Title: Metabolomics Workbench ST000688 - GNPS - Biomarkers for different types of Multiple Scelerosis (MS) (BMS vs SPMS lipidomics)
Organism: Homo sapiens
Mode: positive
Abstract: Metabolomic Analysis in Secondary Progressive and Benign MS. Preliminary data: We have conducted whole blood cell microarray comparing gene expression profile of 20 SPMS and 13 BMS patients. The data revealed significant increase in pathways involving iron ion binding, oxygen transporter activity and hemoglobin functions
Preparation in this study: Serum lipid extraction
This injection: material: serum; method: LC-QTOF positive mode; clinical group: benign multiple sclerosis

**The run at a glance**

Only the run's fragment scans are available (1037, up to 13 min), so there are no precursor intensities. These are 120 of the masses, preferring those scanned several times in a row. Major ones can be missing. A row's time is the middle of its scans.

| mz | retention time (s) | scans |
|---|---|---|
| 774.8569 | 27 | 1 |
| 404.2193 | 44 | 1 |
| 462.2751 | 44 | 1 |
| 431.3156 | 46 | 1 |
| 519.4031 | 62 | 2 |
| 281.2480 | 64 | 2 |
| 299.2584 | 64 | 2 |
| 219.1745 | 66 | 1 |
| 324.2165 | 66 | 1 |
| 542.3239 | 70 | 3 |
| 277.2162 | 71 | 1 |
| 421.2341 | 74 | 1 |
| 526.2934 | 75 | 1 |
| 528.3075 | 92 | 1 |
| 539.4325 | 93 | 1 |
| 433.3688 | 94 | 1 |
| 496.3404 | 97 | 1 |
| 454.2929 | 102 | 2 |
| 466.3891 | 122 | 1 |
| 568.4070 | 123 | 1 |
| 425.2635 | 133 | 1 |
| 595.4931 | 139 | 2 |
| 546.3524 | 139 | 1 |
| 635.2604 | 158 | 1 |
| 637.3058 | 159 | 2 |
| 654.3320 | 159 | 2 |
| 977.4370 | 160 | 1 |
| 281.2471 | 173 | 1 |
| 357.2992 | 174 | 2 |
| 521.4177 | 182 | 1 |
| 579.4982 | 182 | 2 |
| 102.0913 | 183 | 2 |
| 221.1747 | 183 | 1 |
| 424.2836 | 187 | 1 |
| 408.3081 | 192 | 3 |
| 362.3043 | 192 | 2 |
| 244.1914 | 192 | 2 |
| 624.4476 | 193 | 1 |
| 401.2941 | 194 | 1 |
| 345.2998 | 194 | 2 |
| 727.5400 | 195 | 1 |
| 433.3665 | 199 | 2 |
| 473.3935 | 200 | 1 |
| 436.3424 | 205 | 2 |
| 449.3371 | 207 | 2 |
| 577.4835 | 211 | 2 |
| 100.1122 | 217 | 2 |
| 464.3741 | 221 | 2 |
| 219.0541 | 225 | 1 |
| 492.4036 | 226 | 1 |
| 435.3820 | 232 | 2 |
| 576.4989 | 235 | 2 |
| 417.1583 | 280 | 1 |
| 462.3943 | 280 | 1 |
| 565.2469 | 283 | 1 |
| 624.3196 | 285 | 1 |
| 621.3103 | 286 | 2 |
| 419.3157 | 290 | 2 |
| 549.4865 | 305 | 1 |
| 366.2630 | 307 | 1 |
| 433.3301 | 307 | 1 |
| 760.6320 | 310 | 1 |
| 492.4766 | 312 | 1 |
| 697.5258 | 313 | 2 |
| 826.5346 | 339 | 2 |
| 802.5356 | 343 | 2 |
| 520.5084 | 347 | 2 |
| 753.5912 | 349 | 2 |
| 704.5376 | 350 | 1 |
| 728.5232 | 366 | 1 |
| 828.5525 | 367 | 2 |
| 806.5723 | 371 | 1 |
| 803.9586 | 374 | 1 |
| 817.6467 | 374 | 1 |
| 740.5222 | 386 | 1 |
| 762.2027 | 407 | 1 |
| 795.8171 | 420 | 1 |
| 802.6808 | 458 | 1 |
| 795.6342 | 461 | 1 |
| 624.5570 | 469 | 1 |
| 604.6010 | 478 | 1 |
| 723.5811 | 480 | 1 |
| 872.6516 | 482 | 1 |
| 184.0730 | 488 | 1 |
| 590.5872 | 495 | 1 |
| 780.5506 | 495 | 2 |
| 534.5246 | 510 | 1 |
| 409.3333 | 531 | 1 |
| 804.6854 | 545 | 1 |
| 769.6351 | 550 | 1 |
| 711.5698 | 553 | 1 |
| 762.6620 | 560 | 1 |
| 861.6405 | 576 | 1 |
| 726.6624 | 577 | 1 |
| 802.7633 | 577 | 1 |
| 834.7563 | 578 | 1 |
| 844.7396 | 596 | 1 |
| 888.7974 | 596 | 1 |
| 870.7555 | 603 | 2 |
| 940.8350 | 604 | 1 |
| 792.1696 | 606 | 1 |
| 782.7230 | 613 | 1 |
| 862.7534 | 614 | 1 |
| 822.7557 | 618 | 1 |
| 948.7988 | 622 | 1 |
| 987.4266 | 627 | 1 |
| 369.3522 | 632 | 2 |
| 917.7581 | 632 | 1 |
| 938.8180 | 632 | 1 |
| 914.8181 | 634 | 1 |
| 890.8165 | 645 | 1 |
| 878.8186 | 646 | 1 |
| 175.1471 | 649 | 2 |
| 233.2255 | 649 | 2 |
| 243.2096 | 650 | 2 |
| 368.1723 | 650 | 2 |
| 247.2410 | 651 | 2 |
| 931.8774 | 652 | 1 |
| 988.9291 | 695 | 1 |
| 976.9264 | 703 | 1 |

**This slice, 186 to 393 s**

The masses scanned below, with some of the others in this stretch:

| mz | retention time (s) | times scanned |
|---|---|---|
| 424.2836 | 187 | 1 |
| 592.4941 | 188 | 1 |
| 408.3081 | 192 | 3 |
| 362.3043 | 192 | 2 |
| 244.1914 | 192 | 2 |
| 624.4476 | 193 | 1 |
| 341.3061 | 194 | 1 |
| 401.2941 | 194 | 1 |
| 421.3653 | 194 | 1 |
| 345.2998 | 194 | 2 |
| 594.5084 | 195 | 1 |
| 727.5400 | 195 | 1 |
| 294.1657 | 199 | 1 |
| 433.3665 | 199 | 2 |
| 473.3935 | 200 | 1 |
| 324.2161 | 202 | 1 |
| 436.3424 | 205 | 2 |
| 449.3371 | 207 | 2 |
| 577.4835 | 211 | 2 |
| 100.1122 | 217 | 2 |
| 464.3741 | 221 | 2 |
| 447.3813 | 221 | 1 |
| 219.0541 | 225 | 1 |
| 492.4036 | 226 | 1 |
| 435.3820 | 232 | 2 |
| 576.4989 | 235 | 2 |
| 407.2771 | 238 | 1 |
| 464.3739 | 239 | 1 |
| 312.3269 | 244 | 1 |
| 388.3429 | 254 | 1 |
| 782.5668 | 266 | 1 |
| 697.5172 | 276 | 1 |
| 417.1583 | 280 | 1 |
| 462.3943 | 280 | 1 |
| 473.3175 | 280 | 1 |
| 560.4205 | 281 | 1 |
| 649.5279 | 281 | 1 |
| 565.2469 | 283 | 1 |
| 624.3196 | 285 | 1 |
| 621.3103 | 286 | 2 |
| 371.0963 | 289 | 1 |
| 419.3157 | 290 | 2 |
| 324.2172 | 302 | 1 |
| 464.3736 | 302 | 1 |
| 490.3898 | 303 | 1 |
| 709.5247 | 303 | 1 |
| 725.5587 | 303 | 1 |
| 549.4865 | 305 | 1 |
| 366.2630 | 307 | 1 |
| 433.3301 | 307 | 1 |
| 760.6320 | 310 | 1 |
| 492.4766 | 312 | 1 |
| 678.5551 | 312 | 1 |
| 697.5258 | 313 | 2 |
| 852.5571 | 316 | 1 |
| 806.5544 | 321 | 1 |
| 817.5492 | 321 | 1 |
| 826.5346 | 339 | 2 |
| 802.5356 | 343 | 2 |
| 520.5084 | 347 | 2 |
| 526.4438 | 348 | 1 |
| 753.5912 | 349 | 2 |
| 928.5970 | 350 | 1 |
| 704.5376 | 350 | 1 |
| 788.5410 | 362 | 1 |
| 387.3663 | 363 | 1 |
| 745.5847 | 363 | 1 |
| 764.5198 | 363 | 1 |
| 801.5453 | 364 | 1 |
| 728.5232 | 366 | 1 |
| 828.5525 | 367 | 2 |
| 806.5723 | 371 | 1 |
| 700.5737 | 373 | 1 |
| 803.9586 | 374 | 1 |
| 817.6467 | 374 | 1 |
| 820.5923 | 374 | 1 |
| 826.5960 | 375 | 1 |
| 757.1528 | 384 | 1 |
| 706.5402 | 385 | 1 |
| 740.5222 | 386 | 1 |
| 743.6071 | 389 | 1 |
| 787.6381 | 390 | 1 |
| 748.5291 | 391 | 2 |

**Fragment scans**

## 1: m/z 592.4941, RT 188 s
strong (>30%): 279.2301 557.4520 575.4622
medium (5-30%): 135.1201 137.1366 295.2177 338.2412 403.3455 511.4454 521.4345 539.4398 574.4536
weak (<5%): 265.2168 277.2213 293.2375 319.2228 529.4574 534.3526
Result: Ion C36H66NO5+, likely [M+NH4]+ of C36H62O5; structure open. (p = 0.85).
Peak assignments: 575.4622: C36H63O5+; 557.4520: C36H61O4+; 529.4574: C35H61O3+; 521.4345: C36H57O2+; 279.2301: C18H31O2+; 265.2168: C17H29O2+

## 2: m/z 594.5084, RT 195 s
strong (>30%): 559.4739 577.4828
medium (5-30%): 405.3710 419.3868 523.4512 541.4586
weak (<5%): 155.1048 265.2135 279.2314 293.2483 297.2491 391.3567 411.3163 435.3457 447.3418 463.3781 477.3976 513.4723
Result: Ion C36H68NO5+, likely [M+NH4]+ of C36H64O5; structure open. (p = 0.86).
Peak assignments: 577.4828: C36H65O5+; 559.4739: C36H63O4+; 541.4586: C36H61O3+; 523.4512: C36H59O2+; 419.3868: C28H51O2+; 405.3710: C27H49O2+; 391.3567: C26H47O2+; 279.2314: C18H31O2+

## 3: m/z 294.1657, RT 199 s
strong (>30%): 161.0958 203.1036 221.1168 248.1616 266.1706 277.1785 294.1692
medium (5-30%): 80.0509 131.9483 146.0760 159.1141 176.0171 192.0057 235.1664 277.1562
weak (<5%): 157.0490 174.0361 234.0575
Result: Candidate ion formulas, none certain: C11H24N3O6+, score 0.26. Mass differences fit CO to 266.1706.

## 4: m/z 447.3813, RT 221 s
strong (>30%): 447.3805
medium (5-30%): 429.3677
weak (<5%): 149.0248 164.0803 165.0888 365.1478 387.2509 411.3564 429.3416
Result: Candidate ion formulas, none certain: C27H52NaO3+, score 0.10. Mass differences fit H2O to 429.3677.

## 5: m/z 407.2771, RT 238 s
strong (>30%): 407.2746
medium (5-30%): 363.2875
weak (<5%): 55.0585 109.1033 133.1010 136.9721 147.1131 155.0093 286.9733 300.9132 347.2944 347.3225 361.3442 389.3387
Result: Tentative composition C22H40NaO5+. A better scan would help confirm this.

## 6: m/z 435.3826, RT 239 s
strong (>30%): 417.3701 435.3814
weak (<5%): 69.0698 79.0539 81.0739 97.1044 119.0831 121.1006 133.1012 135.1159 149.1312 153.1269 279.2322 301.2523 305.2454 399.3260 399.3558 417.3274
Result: Tentative composition C28H51O3+. (p = 0.87).
Possible structures for C28H50O3 [M+H]+ (probability): CCCCCC=CCC=CCCCCCCCC(O)CC1OC(=O)C1CCCCCC, p=0.07; CCC(O)CCC(C)(C)C1CCC2(C)C(C(C)CCC=O)CCC2C1C(=O)C(C)CC, p=0.04; COC1CC2C(CCC3(C)C(C(C)CCCC(C)C)CCC23)C2(C)CCC(O)CC2O1, p=0.03; something else, p=0.86
Peak assignments: 435.3814: C28H51O3+ (precursor); 417.3701: C28H49O2+; 279.2322: C18H31O2+; 153.1269: C10H17O+; 133.1012: C10H13+; 121.1006: C9H13+; 79.0539: C6H7+; 69.0698: C5H9+

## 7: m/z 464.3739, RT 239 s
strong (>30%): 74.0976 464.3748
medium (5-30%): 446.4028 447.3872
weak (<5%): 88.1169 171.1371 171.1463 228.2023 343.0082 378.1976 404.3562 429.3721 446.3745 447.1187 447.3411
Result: Tentative composition C28H50NO4+. A better scan would help confirm this.

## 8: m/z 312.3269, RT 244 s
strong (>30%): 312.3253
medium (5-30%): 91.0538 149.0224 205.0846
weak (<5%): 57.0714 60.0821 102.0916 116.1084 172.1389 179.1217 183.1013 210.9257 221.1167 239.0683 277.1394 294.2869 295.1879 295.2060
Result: Tentative composition C20H42NO+. The call may need more than this one scan.

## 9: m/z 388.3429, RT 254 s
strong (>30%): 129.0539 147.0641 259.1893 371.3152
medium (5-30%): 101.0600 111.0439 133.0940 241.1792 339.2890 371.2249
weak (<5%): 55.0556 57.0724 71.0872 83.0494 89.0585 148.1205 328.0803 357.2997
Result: Ion formula C22H46NO4+; adduct and structure open. (p = 1.00). Likely class: Fatty Acyls.
Peak assignments: 371.3152: C22H43O4+; 339.2890: C21H39O3+; 259.1893: C14H27O4+; 147.0641: C6H11O4+; 129.0539: C6H9O3+; 111.0439: C6H7O2+; 101.0600: C5H9O2+

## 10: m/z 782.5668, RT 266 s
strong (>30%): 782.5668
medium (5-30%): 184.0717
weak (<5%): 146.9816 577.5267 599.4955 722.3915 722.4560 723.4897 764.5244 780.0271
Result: Tentative composition C42H82NNaO8P+. (p = 0.64).
Peak assignments: 782.5668: C42H82NNaO8P+ (precursor); 723.4897: C39H73NaO8P+

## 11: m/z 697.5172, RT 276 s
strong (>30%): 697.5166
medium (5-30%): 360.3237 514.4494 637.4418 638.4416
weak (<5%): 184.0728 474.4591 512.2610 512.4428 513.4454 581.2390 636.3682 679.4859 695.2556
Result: Probably SM 32:2;O2, C37H73N2O6P, as [M+Na]+. The selected precursor is its M+2 isotope peak. (p = 0.75)

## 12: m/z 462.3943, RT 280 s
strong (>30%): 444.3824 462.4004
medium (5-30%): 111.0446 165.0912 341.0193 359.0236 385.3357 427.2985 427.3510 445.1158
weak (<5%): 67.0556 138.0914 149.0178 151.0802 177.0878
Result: Candidate ion formulas, none certain: C29H52NO3+, score 0.93. If right, neutral C29H51NO3, [M+H]+. Under C29H52NO3+: assigned product ions: 444.3824 C29H50NO2+, 165.0912 C10H13O2+, 111.0446 C6H7O2+. Mass differences fit H2O to 444.3824.

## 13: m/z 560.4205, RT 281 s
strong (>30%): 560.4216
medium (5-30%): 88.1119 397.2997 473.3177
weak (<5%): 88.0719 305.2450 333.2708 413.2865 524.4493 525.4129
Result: Candidate ion formulas, none certain: C32H60NNaO3P+, score 0.08. Fragments with one fitting formula: 88.1119 C5H14N+.

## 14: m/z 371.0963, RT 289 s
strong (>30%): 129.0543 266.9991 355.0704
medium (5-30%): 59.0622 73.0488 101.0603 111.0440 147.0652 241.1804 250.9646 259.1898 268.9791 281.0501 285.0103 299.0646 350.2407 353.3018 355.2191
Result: Likely siloxane background ion. (p = 0.95)

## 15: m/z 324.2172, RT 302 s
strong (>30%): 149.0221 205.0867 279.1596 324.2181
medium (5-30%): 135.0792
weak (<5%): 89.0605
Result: Ion C18H30NO4+, likely [M+NH4]+ of C18H26O4; structure open. (p = 0.93). Likely class: Benzene and substituted derivatives.
Peak assignments: 324.2181: C18H30NO4+ (precursor); 279.1596: C16H23O4+; 149.0221: C8H5O3+; 135.0792: C9H11O+

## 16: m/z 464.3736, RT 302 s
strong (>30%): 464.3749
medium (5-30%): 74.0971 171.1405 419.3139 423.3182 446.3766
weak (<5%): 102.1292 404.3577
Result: Tentative composition C28H50NO4+. (p = 0.50).
Peak assignments: 464.3749: C28H50NO4+ (precursor); 419.3139: C26H43O4+; 74.0971: C4H12N+

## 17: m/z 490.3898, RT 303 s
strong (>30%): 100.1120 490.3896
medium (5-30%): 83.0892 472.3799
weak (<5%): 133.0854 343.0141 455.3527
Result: Ion C30H52NO4+, likely [M+H]+ of C30H51NO4; structure open. (p = 0.84).
Peak assignments: 490.3896: C30H52NO4+ (precursor); 472.3799: C30H50NO3+; 455.3527: C30H47O3+; 100.1120: C6H14N+

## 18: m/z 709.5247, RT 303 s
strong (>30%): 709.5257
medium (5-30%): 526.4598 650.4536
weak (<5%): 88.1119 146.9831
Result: [M+Na]+ of SM 33:2;O2, C38H75N2O6P. (p = 1.00).
Peak assignments: 709.5257: C38H75N2NaO6P+ (precursor); 650.4536: C35H66NNaO6P+

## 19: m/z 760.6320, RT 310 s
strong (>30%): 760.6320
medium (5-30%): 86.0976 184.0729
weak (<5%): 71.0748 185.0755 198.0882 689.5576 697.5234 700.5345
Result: Ion formula C42H87N3O6P+; adduct and structure open. (p = 0.95).
Peak assignments: 760.6320: C42H87N3O6P+ (precursor); 689.5576: C38H78N2O6P+; 184.0729: C5H15NO4P+

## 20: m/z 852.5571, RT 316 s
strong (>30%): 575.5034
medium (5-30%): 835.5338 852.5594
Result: Ion C43H83NO13P+, likely [M+NH4]+ of C43H79O13P; structure open. (p = 0.97). Likely class: Glycerophospholipids.
Peak assignments: 852.5594: C43H83NO13P+ (precursor); 835.5338: C43H80O13P+; 575.5034: C37H67O4+

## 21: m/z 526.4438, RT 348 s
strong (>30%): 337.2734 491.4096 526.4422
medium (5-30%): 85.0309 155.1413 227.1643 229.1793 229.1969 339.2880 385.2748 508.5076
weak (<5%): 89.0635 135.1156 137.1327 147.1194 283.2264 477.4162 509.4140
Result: Lipid: DG 28:2 (C31H56O5, [M+NH4]+).
Peak assignments: 526.4422: C31H60NO5+ (precursor); 491.4096: C31H55O4+; 339.2880: C21H39O3+; 337.2734: C21H37O3+; 229.1793: C13H25O3+; 227.1643: C13H23O3+

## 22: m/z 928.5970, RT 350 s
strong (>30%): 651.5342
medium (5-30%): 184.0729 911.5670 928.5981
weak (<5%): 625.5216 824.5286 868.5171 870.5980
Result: A weak lead: PI 40:6, C49H83O13P, [M+NH4]+. (p = 0.58).
Peak assignments: 928.5981: C49H87NO13P+ (precursor); 911.5670: C49H84O13P+; 184.0729: C5H15NO4P+

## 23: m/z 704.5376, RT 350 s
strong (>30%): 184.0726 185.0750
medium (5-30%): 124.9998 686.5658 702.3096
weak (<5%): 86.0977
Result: Tentative composition C42H75NO5P+. This ion alone may not settle the call. (p = 0.65).
Peak assignments: 184.0726: C5H15NO4P+; 124.9998: C2H6O4P+

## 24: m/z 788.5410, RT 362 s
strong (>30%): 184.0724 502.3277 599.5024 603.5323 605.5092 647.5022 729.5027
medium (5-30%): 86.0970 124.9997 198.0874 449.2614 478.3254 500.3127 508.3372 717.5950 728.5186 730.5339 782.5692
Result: Ion C42H79NO10P+, likely [M+H]+ of C42H78NO10P; structure open. (p = 0.98). Likely class: Glycerophospholipids.
Peak assignments: 730.5339: C40H77NO8P+; 729.5027: C40H74O9P+; 728.5186: C40H75NO8P+; 647.5022: C36H72O7P+; 603.5323: C39H71O4+; 599.5024: C39H67O4+; 508.3372: C25H51NO7P+; 502.3277: C26H49NO6P+; 500.3127: C26H47NO6P+; 478.3254: C24H49NO6P+; 198.0874: C6H17NO4P+; 184.0724: C5H15NO4P+; 124.9997: C2H6O4P+; 86.0970: C5H12N+

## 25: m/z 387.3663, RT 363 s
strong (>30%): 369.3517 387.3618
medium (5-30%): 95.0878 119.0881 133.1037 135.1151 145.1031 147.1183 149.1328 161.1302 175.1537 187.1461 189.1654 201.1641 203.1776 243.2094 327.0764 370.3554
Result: Fragments with one fitting formula: 149.1328 C11H17+.

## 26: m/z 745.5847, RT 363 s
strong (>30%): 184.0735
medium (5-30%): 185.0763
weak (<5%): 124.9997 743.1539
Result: Ion C41H82N2O7P+, likely [M+H]+ of C41H81N2O7P; structure open. (p = 0.78).
Peak assignments: 184.0735: C5H15NO4P+

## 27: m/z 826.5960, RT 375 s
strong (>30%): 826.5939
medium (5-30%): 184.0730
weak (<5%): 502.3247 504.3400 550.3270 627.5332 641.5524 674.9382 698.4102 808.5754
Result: Ion C46H85NO9P+, likely [M+H]+ of C46H84NO9P; structure open. (p = 0.81). Likely class: Glycerophospholipids.
Peak assignments: 826.5939: C46H85NO9P+ (precursor); 627.5332: C41H71O4+; 184.0730: C5H15NO4P+

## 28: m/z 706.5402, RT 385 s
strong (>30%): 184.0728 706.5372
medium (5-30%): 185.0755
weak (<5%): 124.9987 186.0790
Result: Ion C38H77NO8P+, likely [M+H]+ of C38H76NO8P; structure open. (p = 1.00). Likely class: Glycerophospholipids.
Peak assignments: 706.5372: C38H77NO8P+ (precursor); 184.0728: C5H15NO4P+

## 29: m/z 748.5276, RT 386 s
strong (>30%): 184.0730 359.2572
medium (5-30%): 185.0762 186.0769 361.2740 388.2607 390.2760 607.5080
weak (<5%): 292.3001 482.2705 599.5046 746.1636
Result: Ion formula C43H75NO7P+; adduct and structure open. (p = 1.00). Likely class: Glycerophospholipids.
Peak assignments: 607.5080: C41H67O3+; 361.2740: C23H37O3+; 359.2572: C23H35O3+; 184.0730: C5H15NO4P+

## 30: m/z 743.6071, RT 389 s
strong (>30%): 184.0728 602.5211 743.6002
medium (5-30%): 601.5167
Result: Ion formula C42H84N2O6P+; adduct and structure open. A better scan would help confirm this.

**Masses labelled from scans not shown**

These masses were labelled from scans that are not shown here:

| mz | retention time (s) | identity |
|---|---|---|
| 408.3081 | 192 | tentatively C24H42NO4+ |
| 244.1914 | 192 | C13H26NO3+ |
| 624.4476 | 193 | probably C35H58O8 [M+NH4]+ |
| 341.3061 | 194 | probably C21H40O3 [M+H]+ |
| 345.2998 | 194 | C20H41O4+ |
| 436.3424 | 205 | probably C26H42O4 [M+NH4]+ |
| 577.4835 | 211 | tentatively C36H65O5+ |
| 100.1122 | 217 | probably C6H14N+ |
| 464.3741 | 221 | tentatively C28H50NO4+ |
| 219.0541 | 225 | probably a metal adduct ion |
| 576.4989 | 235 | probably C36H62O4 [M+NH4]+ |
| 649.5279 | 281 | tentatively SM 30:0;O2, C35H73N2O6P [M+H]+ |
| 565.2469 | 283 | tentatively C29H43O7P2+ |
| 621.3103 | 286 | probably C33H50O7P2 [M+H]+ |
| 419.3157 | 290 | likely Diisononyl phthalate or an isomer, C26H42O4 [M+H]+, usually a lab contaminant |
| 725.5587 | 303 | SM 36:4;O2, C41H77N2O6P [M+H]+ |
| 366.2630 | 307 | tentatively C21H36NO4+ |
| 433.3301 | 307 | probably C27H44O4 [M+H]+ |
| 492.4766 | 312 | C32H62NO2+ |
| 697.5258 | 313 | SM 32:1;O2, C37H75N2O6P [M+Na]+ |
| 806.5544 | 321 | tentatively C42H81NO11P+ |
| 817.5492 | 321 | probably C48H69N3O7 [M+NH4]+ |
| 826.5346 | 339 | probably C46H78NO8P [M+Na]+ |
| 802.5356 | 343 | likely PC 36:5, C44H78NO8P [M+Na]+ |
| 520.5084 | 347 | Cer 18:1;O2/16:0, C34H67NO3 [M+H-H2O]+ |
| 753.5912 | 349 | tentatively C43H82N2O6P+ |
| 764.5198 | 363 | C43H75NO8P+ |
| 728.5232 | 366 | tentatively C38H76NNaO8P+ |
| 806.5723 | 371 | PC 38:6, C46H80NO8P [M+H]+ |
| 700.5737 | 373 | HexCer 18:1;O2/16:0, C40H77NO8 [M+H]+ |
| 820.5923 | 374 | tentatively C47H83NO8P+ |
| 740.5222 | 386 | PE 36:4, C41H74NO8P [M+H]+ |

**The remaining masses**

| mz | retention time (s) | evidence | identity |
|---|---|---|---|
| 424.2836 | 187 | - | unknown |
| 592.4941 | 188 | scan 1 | probably C36H62O5 [M+NH4]+ |
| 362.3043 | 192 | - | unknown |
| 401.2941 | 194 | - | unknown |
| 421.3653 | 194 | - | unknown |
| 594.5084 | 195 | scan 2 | probably C36H64O5 [M+NH4]+ |
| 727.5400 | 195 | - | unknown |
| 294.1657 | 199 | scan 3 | unknown |
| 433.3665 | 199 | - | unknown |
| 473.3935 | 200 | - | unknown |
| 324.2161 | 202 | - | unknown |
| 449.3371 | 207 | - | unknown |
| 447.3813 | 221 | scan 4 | unknown |
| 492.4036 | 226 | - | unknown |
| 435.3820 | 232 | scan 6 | tentatively C28H51O3+ |
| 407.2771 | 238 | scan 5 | tentatively C22H40NaO5+ |
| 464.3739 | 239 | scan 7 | tentatively C28H50NO4+ |
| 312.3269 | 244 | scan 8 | tentatively C20H42NO+ |
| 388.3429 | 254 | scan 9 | C22H46NO4+ |
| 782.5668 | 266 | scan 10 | tentatively C42H82NNaO8P+ |
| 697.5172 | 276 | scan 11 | perhaps an isotope peak of C37H73N2NaO6P+ |
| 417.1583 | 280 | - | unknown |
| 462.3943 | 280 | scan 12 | unknown |
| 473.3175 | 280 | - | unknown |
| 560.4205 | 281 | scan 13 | unknown |
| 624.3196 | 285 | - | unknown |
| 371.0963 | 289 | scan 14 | probably a siloxane background ion |
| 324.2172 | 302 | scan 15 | probably C18H26O4 [M+NH4]+ |
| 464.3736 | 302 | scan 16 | tentatively C28H50NO4+ |
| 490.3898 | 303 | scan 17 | probably C30H51NO4 [M+H]+ |
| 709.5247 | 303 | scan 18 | SM 33:2;O2, C38H75N2O6P [M+Na]+ |
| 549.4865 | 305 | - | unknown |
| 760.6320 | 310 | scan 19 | C42H87N3O6P+ |
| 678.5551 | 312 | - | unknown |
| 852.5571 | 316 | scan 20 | probably C43H79O13P [M+NH4]+ |
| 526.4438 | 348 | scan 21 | DG 28:2, C31H56O5 [M+NH4]+ |
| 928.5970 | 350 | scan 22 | tentatively PI 40:6, C49H83O13P [M+NH4]+ |
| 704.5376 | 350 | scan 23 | tentatively C42H75NO5P+ |
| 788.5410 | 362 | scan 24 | probably C42H78NO10P [M+H]+ |
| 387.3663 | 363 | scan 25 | unknown |
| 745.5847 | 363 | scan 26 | probably C41H81N2O7P [M+H]+ |
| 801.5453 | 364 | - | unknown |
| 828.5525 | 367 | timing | probably [M+Na]+ of the molecule that gives 806.5723 (PC 38:6) |
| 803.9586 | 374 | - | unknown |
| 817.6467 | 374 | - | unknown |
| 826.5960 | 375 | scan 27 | probably C46H84NO9P [M+H]+ |
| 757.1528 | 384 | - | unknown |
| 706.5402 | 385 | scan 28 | probably C38H76NO8P [M+H]+ |
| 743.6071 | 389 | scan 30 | probably C42H84N2O6P+ |
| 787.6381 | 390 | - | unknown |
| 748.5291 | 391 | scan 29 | C43H75NO7P+ |

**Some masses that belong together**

- At 371 s, 2 masses probably come from one molecule, PC 38:6 (C46H80NO8P): 806.5723 [M+H]+ and 828.5525 [M+Na]+.